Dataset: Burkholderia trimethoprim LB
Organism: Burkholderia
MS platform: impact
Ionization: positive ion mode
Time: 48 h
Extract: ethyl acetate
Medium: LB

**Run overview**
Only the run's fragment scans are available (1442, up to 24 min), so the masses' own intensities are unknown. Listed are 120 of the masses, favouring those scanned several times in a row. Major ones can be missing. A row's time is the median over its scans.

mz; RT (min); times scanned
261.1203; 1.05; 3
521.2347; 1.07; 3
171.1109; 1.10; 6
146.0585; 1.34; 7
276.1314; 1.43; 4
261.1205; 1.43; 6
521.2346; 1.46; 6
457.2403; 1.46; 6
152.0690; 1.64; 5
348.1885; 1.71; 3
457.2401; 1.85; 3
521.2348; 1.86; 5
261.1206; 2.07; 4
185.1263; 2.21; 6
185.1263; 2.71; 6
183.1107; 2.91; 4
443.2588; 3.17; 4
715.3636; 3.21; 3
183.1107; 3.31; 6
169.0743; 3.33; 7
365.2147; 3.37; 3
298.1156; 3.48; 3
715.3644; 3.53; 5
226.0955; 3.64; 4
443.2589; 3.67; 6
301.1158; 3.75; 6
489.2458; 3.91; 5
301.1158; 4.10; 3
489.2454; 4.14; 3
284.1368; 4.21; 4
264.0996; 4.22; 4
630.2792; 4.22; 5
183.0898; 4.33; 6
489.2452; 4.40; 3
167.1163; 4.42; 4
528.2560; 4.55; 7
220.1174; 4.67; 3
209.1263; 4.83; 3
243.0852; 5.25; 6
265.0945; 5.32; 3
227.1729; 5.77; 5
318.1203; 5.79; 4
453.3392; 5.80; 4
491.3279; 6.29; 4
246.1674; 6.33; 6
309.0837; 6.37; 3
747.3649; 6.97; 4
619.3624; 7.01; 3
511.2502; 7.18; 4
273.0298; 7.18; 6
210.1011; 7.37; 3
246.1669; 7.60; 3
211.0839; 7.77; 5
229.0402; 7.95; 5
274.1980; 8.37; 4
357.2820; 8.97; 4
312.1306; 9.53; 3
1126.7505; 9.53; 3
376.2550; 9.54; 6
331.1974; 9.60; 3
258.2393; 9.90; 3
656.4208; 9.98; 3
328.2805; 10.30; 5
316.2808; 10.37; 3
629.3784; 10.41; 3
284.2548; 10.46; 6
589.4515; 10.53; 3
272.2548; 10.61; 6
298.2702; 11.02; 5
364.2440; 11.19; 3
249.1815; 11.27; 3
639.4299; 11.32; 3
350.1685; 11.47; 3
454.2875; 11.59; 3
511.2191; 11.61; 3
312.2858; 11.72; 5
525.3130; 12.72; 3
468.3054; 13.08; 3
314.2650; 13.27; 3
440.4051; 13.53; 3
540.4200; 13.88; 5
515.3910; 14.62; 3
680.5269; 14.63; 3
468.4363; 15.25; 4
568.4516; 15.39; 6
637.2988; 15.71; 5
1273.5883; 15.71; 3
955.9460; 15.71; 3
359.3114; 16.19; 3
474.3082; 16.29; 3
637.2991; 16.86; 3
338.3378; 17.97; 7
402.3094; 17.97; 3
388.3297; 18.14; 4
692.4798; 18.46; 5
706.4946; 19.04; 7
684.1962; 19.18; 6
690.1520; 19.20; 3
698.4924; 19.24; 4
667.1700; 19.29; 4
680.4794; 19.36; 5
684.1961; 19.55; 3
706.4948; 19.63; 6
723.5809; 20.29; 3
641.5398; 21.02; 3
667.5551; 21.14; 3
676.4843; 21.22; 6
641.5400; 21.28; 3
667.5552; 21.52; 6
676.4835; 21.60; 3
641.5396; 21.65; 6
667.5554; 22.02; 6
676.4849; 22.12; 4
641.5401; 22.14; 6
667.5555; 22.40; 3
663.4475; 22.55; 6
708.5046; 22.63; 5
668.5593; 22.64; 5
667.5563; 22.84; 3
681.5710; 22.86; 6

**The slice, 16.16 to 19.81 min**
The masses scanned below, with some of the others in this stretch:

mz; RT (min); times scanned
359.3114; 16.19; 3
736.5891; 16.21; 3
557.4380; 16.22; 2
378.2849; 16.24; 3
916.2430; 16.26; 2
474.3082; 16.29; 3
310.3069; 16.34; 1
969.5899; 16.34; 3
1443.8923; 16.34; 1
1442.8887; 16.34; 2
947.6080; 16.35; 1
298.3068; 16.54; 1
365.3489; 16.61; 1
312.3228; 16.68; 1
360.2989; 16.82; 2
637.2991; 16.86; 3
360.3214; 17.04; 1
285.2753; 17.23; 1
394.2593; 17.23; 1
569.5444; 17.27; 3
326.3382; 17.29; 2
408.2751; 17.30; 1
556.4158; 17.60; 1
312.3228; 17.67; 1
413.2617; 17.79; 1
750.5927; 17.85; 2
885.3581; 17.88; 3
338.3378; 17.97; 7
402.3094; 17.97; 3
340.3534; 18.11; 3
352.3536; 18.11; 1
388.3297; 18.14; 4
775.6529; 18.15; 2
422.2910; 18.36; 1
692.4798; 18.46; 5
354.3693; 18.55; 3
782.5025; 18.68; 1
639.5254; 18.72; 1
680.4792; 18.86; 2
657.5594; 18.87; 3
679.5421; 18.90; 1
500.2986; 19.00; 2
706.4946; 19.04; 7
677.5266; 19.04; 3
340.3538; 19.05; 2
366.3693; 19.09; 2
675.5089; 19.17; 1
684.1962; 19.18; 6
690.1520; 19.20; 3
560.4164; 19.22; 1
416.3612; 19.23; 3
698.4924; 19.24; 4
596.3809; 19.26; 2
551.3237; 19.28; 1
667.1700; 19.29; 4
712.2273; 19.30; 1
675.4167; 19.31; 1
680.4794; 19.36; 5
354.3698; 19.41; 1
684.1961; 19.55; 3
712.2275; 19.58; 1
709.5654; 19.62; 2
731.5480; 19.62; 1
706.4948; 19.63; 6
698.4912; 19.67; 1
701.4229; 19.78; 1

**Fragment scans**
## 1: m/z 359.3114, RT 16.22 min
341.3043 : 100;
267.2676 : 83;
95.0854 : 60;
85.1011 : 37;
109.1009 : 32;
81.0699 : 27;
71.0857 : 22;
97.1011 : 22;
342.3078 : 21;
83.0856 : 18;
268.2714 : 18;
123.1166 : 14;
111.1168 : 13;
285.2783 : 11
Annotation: Probably MG 18:0, C21H42O4, as [M+H]+.
Peaks: 71.0857 C5H11+ | 81.0699 C6H9+ | 83.0856 C6H11+ | 85.1011 C6H13+ | 95.0854 C7H11+ | 97.1011 C7H13+ | 109.1009 C8H13+ | 111.1168 C8H15+ | 123.1166 C9H15+ | 267.2676 C18H35O+ | 285.2783 C18H37O2+ | 341.3043 C21H41O3+

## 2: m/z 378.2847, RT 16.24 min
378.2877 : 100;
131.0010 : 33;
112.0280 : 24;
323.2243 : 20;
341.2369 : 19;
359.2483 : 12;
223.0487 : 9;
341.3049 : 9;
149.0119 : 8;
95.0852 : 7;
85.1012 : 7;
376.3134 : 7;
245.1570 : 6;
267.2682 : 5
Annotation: Small ions: 85.1012 C6H13+.

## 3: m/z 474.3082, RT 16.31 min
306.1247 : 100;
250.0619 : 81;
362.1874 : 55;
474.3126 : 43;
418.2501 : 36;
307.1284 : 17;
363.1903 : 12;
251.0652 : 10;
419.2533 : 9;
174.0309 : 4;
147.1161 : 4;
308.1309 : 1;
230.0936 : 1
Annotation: Best ion formula, uncertain: C28H45NO3P+. Likely class: Benzene and substituted derivatives.
Possible structures for C28H44NO3P [M+H]+ (probability): 18% CC(C)(C)c1ccc(OP(N)(=O)Oc2ccc(C(C)(C)C)cc2C(C)(C)C)c(C(C)(C)C)c1 (in silico) | 82% none of these
Peaks: 250.0619 C12H13NO3P+ | 306.1247 C16H21NO3P+ | 362.1874 C20H29NO3P+ | 418.2501 C24H37NO3P+ | 474.3126 precursor

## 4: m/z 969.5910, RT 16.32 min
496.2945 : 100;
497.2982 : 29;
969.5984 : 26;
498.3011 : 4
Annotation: Best ion formula, uncertain: C56H88N2NaO6P2+. Another ion of the same compound would help confirm this.

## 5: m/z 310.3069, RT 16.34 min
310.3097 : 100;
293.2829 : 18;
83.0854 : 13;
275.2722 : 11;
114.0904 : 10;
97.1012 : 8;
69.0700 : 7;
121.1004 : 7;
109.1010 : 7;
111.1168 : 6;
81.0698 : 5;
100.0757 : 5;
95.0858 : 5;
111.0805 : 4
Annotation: C20H40NO+; most likely C20H39NO as [M+H]+. No structure assigned.
Peaks: 69.0700 C5H9+ | 81.0698 C6H9+ | 83.0854 C6H11+ | 95.0858 C7H11+ | 97.1012 C7H13+ | 100.0757 C5H10NO+ | 109.1010 C8H13+ | 111.0805 C7H11O+ | 111.1168 C8H15+ | 114.0904 C6H12NO+ | 121.1004 C9H13+ | 275.2722 C20H35+ | 293.2829 C20H37O+ | 310.3097 precursor

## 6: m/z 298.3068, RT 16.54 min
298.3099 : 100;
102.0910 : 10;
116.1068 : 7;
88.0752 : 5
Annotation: C19H40NO+; most likely C19H39NO as [M+H]+. No structure assigned. Likely class: Fatty Acyls.
Peaks: 88.0752 C4H10NO+ | 102.0910 C5H12NO+ | 116.1068 C6H14NO+ | 298.3099 precursor

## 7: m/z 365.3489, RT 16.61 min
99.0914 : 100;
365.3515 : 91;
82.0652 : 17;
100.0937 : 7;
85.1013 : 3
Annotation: Composition C23H45N2O+; not identified further.
Peaks: 82.0652 C5H8N+ | 99.0914 C5H11N2+ | 365.3515 precursor

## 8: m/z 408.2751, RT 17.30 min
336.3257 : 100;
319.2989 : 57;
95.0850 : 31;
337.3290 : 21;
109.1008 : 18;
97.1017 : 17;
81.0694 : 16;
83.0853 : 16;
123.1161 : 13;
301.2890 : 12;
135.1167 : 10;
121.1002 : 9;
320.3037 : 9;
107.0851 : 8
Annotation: Small ions: 135.1167 C10H15+, 97.1017 C7H13+, 83.0853 C6H11+.

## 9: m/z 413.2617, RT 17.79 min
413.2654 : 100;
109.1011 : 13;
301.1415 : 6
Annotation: C24H38NaO4+; most likely C24H38O4 as [M+Na]+. No structure assigned. This scan alone may not settle the call.
Possible structures for C24H38O4 [M+Na]+ (probability): 26% Diisooctyl phthalate, CC(C)CCCCCOC(=O)c1ccccc1C(=O)OCCCCCC(C)C | 11% Dioctyl Phthalate, CCCCCCCCOC(=O)c1ccccc1C(=O)OCCCCCCCC | 3% CCCCCCC(C)OC(=O)c1ccccc1C(=O)OC(C)CCCCCC | 60% none of these
Peaks: 109.1011 C8H13+ | 301.1415 C16H22NaO4+ | 413.2654 precursor

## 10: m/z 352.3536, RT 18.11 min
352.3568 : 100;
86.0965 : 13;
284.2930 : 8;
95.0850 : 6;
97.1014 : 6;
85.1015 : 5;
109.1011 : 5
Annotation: Composition C23H46NO+; not identified further.
Peaks: 85.1015 C6H13+ | 86.0965 C5H12N+ | 95.0850 C7H11+ | 97.1014 C7H13+ | 109.1011 C8H13+ | 284.2930 C18H38NO+ | 352.3568 precursor

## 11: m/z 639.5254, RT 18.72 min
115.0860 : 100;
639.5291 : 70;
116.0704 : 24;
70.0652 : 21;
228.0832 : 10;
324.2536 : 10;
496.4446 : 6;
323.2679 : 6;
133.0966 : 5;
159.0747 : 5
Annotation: C37H71N2O6+; most likely C37H70N2O6 as [M+H]+. No structure assigned. Likely class: Carboxylic acids and derivatives.
Peaks: 70.0652 C4H8N+ | 115.0860 C5H11N2O+ | 116.0704 C5H10NO2+ | 133.0966 C5H13N2O2+ | 323.2679 C19H35N2O2+ | 324.2536 C19H34NO3+ | 639.5291 precursor

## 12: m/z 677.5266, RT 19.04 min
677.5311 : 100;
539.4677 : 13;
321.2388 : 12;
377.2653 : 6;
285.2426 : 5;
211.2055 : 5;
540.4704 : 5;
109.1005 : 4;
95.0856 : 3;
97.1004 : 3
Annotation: Small ions: 97.1004 C7H13+, 95.0856 C7H11+.

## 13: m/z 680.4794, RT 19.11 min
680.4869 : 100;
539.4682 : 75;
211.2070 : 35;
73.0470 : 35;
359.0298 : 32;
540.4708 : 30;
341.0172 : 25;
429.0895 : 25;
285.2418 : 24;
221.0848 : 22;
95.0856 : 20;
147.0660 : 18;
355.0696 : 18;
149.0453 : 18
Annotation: Small ions: 95.0856 C7H11+.

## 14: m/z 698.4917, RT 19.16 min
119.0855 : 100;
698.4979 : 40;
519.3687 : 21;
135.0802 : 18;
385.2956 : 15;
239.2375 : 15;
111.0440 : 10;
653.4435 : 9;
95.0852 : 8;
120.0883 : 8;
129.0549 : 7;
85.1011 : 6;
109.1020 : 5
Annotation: Small ions: 119.0855 C9H11+, 109.1020 C8H13+, 85.1011 C6H13+.

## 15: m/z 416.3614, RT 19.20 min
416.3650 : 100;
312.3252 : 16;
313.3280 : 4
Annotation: C25H51ClNO+; most likely C25H50ClNO as [M+H]+. No structure assigned. This scan alone may not settle the call.
Possible structures for C25H50ClNO [M+H]+ (probability): 17% CCCCCCCCCCCCCCCCCCCC(=O)NCCCCCCl (in silico) | 83% none of these
Peaks: 312.3252 C20H42NO+ | 416.3650 precursor

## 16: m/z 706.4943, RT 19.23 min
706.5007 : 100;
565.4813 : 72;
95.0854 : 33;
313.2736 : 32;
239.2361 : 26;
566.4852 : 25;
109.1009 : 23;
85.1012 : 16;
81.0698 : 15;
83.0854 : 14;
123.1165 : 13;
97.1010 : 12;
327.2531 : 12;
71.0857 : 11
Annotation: [M+H]+ of C37H72NO9P; a weak lead is CCCCCCCCCCCCCCCC(=O)NCCOP(=O)(O)OCC(COC(=O)CCCCC)OC(=O)CCCCCCCCC or something close to it. Likely class: Glycerophospholipids.
Peaks: 71.0857 C5H11+ | 81.0698 C6H9+ | 83.0854 C6H11+ | 85.1012 C6H13+ | 95.0854 C7H11+ | 97.1010 C7H13+ | 109.1009 C8H13+ | 123.1165 C9H15+ | 239.2361 C16H31O+ | 313.2736 C19H37O3+ | 327.2531 C19H35O4+ | 565.4813 C35H65O5+ | 706.5007 precursor

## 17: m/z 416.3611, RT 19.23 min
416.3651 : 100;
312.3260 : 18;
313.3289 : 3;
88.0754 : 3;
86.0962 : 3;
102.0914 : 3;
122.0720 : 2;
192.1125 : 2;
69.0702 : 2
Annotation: C25H51ClNO+; most likely C25H50ClNO as [M+H]+. No structure assigned. Likely class: Fatty Acyls.
Possible structures for C25H50ClNO [M+H]+ (probability): 21% CCCCCCCCCCCCCCCCCCCC(=O)NCCCCCCl (in silico) | 79% none of these
Peaks: 69.0702 C5H9+ | 86.0962 C5H12N+ | 88.0754 C4H10NO+ | 102.0914 C5H12NO+ | 122.0720 C5H13ClN+ | 312.3260 C20H42NO+ | 416.3651 precursor

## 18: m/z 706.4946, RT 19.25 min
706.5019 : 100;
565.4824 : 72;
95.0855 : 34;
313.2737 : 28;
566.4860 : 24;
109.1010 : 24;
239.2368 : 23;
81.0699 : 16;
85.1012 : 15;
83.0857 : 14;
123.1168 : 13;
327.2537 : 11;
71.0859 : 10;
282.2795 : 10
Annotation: [M+H]+ of C37H72NO9P; a weak lead is CCCCCCCCCCCCCCCC(=O)NCCOP(=O)(O)OCC(COC(=O)CCCCC)OC(=O)CCCCCCCCC or something close to it. Likely class: Glycerophospholipids.
Peaks: 71.0859 C5H11+ | 81.0699 C6H9+ | 83.0857 C6H11+ | 85.1012 C6H13+ | 95.0855 C7H11+ | 109.1010 C8H13+ | 123.1168 C9H15+ | 239.2368 C16H31O+ | 282.2795 C18H36NO+ | 313.2737 C19H37O3+ | 327.2537 C19H35O4+ | 565.4824 C35H65O5+ | 706.5019 precursor

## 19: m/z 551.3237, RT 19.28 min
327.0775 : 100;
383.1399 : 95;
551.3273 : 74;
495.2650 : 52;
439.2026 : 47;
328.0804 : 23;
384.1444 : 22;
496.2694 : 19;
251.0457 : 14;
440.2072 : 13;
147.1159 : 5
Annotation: Tentatively bis(2,4-ditert-butylphenyl) phenyl phosphate, CC(C)(C)c1ccc(OP(=O)(Oc2ccccc2)Oc2ccc(C(C)(C)C)cc2C(C)(C)C)c(C(C)(C)C)c1 (C34H47O4P, [M+H]+). Likely class: Organic phosphoric acids and derivatives.
Possible structures for C34H47O4P [M+H]+ (probability): 69% bis(2,4-ditert-butylphenyl) phenyl phosphate, CC(C)(C)c1ccc(OP(=O)(Oc2ccccc2)Oc2ccc(C(C)(C)C)cc2C(C)(C)C)c(C(C)(C)C)c1 | 31% none of these
Peaks: 147.1159 C11H15+ | 251.0457 C12H12O4P+ | 327.0775 C18H16O4P+ | 383.1399 C22H24O4P+ | 439.2026 C26H32O4P+ | 495.2650 C30H40O4P+ | 551.3273 precursor

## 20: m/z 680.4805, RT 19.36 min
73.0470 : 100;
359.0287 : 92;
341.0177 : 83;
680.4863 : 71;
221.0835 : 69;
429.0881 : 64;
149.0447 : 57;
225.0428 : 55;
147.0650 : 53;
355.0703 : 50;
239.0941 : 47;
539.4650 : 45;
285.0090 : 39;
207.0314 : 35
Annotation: Precursor loses C2H8NO4P to 539.4650.

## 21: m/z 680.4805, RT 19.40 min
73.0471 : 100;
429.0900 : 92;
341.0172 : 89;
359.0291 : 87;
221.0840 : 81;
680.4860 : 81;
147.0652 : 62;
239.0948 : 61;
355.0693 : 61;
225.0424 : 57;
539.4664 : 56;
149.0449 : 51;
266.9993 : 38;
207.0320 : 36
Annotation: Unassigned.

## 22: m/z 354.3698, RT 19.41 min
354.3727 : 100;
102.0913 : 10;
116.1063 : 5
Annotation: Composition C23H48NO+; not identified further.
Possible structures (probability): 13% 4-methyl-4-octadecylmorpholin-4-ium, CCCCCCCCCCCCCCCCCC[N+]1(C)CCOCC1 as [M]+ | 5% N-octadecylpentanamide, CCCCCCCCCCCCCCCCCCNC(=O)CCCC as [M+H]+ | 4% 2-methyl-4-octadecylmorpholine, CCCCCCCCCCCCCCCCCCN1CCOC(C)C1 as [M+H]+ | 78% none of these
Peaks: 102.0913 C5H12NO+ | 116.1063 C6H14NO+ | 354.3727 precursor

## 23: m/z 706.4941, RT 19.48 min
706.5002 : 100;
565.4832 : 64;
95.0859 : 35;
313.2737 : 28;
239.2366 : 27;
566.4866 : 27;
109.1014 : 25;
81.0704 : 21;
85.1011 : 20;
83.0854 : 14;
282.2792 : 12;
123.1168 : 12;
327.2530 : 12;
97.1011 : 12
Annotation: [M+H]+ of C37H72NO9P; a weak lead is CCCCCCCCCCCCCCCC(=O)NCCOP(=O)(O)OCC(COC(=O)CCCCC)OC(=O)CCCCCCCCC or something close to it.
Peaks: 81.0704 C6H9+ | 83.0854 C6H11+ | 85.1011 C6H13+ | 95.0859 C7H11+ | 97.1011 C7H13+ | 109.1014 C8H13+ | 123.1168 C9H15+ | 239.2366 C16H31O+ | 282.2792 C18H36NO+ | 313.2737 C19H37O3+ | 327.2530 C19H35O4+ | 565.4832 C35H65O5+ | 706.5002 precursor

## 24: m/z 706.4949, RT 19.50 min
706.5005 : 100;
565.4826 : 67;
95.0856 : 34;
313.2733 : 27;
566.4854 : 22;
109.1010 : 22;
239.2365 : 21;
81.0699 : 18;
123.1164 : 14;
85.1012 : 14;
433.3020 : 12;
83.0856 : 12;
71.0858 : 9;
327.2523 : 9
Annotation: [M+H]+ of C37H72NO9P; a weak lead is CCCCCCCCCCCCCCCC(=O)NCCOP(=O)(O)OCC(COC(=O)CCCCC)OC(=O)CCCCCCCCC or something close to it. Likely class: Glycerophospholipids.
Peaks: 71.0858 C5H11+ | 81.0699 C6H9+ | 83.0856 C6H11+ | 85.1012 C6H13+ | 95.0856 C7H11+ | 109.1010 C8H13+ | 123.1164 C9H15+ | 239.2365 C16H31O+ | 313.2733 C19H37O3+ | 327.2523 C19H35O4+ | 565.4826 C35H65O5+ | 706.5005 precursor

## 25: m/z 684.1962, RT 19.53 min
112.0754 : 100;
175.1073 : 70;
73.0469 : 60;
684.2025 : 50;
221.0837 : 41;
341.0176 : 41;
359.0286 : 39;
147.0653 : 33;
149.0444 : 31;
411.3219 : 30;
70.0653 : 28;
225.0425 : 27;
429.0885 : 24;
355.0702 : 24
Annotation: Small ions: 70.0653 C4H8N+. Commonly read as 70.0653 (proline immonium), though other structures fit.

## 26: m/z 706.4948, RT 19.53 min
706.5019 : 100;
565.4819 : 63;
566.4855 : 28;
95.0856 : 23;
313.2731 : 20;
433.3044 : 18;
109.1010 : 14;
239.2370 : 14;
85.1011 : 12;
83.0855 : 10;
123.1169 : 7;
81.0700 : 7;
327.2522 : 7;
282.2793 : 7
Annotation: [M+H]+ of C37H72NO9P; a weak lead is CCCCCCCCCCCCCCCC(=O)NCCOP(=O)(O)OCC(COC(=O)CCCCC)OC(=O)CCCCCCCCC or something close to it. Likely class: Glycerophospholipids.
Peaks: 81.0700 C6H9+ | 83.0855 C6H11+ | 85.1011 C6H13+ | 95.0856 C7H11+ | 109.1010 C8H13+ | 123.1169 C9H15+ | 239.2370 C16H31O+ | 282.2793 C18H36NO+ | 313.2731 C19H37O3+ | 327.2522 C19H35O4+ | 433.3044 C23H46O5P+ | 565.4819 C35H65O5+ | 706.5019 precursor

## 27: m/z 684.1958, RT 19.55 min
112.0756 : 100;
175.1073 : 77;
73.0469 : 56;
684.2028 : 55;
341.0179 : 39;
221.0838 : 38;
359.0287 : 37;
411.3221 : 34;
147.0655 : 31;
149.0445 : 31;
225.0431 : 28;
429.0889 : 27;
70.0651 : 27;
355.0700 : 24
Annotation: Small ions: 70.0651 C4H8N+. Commonly read as 70.0651 (proline immonium), though other structures fit.

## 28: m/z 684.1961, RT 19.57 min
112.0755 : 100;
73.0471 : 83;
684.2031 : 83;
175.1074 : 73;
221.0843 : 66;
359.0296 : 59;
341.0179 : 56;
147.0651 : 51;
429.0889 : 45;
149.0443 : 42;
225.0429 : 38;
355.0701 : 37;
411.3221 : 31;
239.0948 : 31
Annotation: Not annotated.

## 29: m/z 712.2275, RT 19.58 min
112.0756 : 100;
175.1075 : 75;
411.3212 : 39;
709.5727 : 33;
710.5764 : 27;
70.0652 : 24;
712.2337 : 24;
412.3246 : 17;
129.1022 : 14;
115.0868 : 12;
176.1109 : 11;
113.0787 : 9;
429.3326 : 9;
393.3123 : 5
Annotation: Small ions: 115.0868 C5H11N2O+, 70.0652 C4H8N+. Commonly read as 70.0652 (proline immonium), though other structures fit.

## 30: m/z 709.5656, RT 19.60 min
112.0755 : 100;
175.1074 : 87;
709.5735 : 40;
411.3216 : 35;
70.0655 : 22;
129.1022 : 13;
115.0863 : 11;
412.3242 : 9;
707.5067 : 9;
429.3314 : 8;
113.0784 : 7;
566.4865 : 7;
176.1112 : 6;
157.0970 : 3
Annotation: Small ions: 115.0863 C5H11N2O+, 70.0655 C4H8N+. Commonly read as 70.0655 (proline immonium), though other structures fit.

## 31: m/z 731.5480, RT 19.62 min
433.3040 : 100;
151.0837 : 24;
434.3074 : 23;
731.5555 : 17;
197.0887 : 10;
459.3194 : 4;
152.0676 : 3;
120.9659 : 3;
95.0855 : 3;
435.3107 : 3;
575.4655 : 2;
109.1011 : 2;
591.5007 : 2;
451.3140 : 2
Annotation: Best ion formula, uncertain: C41H76N2NaO7+.
Peaks: 151.0837 C6H12N2NaO+ | 197.0887 C7H14N2NaO3+ | 731.5555 precursor

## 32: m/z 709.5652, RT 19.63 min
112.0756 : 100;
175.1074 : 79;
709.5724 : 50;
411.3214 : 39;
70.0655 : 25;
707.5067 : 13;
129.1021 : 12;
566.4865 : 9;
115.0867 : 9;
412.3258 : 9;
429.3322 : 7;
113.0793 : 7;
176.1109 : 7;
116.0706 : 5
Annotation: Small ions: 115.0867 C5H11N2O+, 70.0655 C4H8N+. Commonly read as 70.0655 (proline immonium), though other structures fit.

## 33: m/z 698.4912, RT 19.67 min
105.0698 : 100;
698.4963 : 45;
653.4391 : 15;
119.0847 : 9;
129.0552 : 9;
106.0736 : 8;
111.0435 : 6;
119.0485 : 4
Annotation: Best ion formula, uncertain: C42H68NO7+. This scan alone may not settle the call.
Possible structures for C42H64O7 [M+NH4]+ (probability): 21% CCCCCCCCCCCCCCCCCC(=O)OCC(O)C1OC(c2ccc(C)c(C)c2)OC2COC(c3ccc(C)c(C)c3)OC21 | 79% none of these
Peaks: 105.0698 C8H9+ | 111.0435 C6H7O2+ | 119.0485 C8H7O+ | 119.0847 C9H11+ | 129.0552 C6H9O3+ | 653.4391 C40H61O7+ | 698.4963 precursor

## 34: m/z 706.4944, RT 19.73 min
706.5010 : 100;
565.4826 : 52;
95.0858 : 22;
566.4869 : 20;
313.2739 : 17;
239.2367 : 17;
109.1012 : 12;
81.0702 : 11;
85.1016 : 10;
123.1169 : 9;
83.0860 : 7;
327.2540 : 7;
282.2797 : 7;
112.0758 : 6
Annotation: [M+H]+ of C37H72NO9P; a weak lead is CCCCCCCCCCCCCCCC(=O)NCCOP(=O)(O)OCC(COC(=O)CCCCC)OC(=O)CCCCCCCCC or something close to it. Likely class: Glycerophospholipids.
Peaks: 81.0702 C6H9+ | 83.0860 C6H11+ | 85.1016 C6H13+ | 95.0858 C7H11+ | 109.1012 C8H13+ | 112.0758 C6H10NO+ | 123.1169 C9H15+ | 239.2367 C16H31O+ | 282.2797 C18H36NO+ | 313.2739 C19H37O3+ | 327.2540 C19H35O4+ | 565.4826 C35H65O5+ | 706.5010 precursor

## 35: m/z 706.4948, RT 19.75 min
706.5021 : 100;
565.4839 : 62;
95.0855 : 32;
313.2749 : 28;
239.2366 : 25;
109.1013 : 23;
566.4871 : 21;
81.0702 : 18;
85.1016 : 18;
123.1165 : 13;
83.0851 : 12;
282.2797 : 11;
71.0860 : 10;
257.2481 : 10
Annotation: [M+H]+ of C37H72NO9P; a weak lead is CCCCCCCCCCCCCCCC(=O)NCCOP(=O)(O)OCC(COC(=O)CCCCC)OC(=O)CCCCCCCCC or something close to it. Likely class: Glycerophospholipids.
Peaks: 71.0860 C5H11+ | 81.0702 C6H9+ | 83.0851 C6H11+ | 85.1016 C6H13+ | 95.0855 C7H11+ | 109.1013 C8H13+ | 123.1165 C9H15+ | 239.2366 C16H31O+ | 257.2481 C16H33O2+ | 282.2797 C18H36NO+ | 313.2749 C19H37O3+ | 565.4839 C35H65O5+ | 706.5021 precursor

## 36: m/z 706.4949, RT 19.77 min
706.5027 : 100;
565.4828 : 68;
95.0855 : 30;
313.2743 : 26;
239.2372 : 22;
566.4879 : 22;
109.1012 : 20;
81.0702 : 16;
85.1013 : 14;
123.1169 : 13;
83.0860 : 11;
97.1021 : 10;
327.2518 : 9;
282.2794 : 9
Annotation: [M+H]+ of C37H72NO9P; a weak lead is CCCCCCCCCCCCCCCC(=O)NCCOP(=O)(O)OCC(COC(=O)CCCCC)OC(=O)CCCCCCCCC or something close to it.
Peaks: 81.0702 C6H9+ | 83.0860 C6H11+ | 85.1013 C6H13+ | 95.0855 C7H11+ | 97.1021 C7H13+ | 109.1012 C8H13+ | 123.1169 C9H15+ | 239.2372 C16H31O+ | 282.2794 C18H36NO+ | 313.2743 C19H37O3+ | 327.2518 C19H35O4+ | 565.4828 C35H65O5+ | 706.5027 precursor

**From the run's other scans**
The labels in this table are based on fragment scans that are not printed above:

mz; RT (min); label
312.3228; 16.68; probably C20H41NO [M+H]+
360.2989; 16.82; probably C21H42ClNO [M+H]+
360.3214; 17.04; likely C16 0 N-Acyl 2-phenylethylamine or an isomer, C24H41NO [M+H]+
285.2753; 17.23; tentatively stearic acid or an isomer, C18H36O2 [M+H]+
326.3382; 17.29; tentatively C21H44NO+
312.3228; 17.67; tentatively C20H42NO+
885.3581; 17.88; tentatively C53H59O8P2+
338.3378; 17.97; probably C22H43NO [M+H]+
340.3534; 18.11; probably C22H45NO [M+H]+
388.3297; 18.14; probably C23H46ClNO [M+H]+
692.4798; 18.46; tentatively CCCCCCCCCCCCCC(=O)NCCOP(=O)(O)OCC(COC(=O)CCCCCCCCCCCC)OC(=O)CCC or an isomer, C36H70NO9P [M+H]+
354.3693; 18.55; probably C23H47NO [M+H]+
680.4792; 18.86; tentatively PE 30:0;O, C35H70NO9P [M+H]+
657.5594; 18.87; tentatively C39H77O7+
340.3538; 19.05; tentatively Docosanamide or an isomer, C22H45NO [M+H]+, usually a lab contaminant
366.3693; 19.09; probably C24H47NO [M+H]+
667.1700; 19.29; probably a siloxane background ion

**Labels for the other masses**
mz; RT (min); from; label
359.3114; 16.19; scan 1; likely MG 18:0, C21H42O4 [M+H]+
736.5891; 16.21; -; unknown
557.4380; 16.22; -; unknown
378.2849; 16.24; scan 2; unknown
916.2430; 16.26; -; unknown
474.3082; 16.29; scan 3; tentatively C28H45NO3P+
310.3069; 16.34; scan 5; probably C20H39NO [M+H]+
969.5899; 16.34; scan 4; tentatively C56H88N2NaO6P2+
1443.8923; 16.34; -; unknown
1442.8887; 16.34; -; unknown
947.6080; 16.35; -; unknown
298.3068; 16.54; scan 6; probably C19H39NO [M+H]+
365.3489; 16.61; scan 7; C23H45N2O+
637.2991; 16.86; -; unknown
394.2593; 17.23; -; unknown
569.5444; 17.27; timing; probably [2M+H]+ of the molecule that gives 285.2753 (tentatively stearic acid or an isomer)
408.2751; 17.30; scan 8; unknown
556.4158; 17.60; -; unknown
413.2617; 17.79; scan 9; probably C24H38O4 [M+Na]+
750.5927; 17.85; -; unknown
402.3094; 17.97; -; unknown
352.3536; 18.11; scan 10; C23H46NO+
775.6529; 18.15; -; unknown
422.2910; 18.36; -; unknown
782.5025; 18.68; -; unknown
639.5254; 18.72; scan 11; probably C37H70N2O6 [M+H]+
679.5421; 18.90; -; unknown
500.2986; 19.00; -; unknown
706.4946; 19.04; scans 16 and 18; tentatively CCCCCCCCCCCCCCCC(=O)NCCOP(=O)(O)OCC(COC(=O)CCCCC)OC(=O)CCCCCCCCC or an isomer, C37H72NO9P [M+H]+
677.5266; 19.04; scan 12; unknown
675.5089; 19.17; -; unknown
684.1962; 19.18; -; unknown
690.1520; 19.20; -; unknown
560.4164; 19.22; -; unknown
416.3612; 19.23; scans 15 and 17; probably C25H50ClNO [M+H]+
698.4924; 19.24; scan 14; unknown
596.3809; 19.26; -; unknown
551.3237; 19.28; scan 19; tentatively bis(2,4-ditert-butylphenyl) phenyl phosphate, C34H47O4P [M+H]+, usually a lab contaminant
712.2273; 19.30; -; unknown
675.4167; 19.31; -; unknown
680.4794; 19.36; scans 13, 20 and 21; unknown
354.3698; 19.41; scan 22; C23H48NO+
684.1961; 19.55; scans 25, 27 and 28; unknown
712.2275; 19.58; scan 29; unknown
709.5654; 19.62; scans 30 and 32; unknown
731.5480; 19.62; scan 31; tentatively C41H76N2NaO7+
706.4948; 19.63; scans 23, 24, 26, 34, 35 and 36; tentatively CCCCCCCCCCCCCCCC(=O)NCCOP(=O)(O)OCC(COC(=O)CCCCC)OC(=O)CCCCCCCCC or an isomer, C37H72NO9P [M+H]+
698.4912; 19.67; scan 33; tentatively C42H68NO7+
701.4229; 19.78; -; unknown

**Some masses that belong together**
- At 17.23 min, 2 masses probably come from one molecule, tentatively stearic acid or an isomer (C18H36O2): 285.2753 [M+H]+ and 569.5444 [2M+H]+.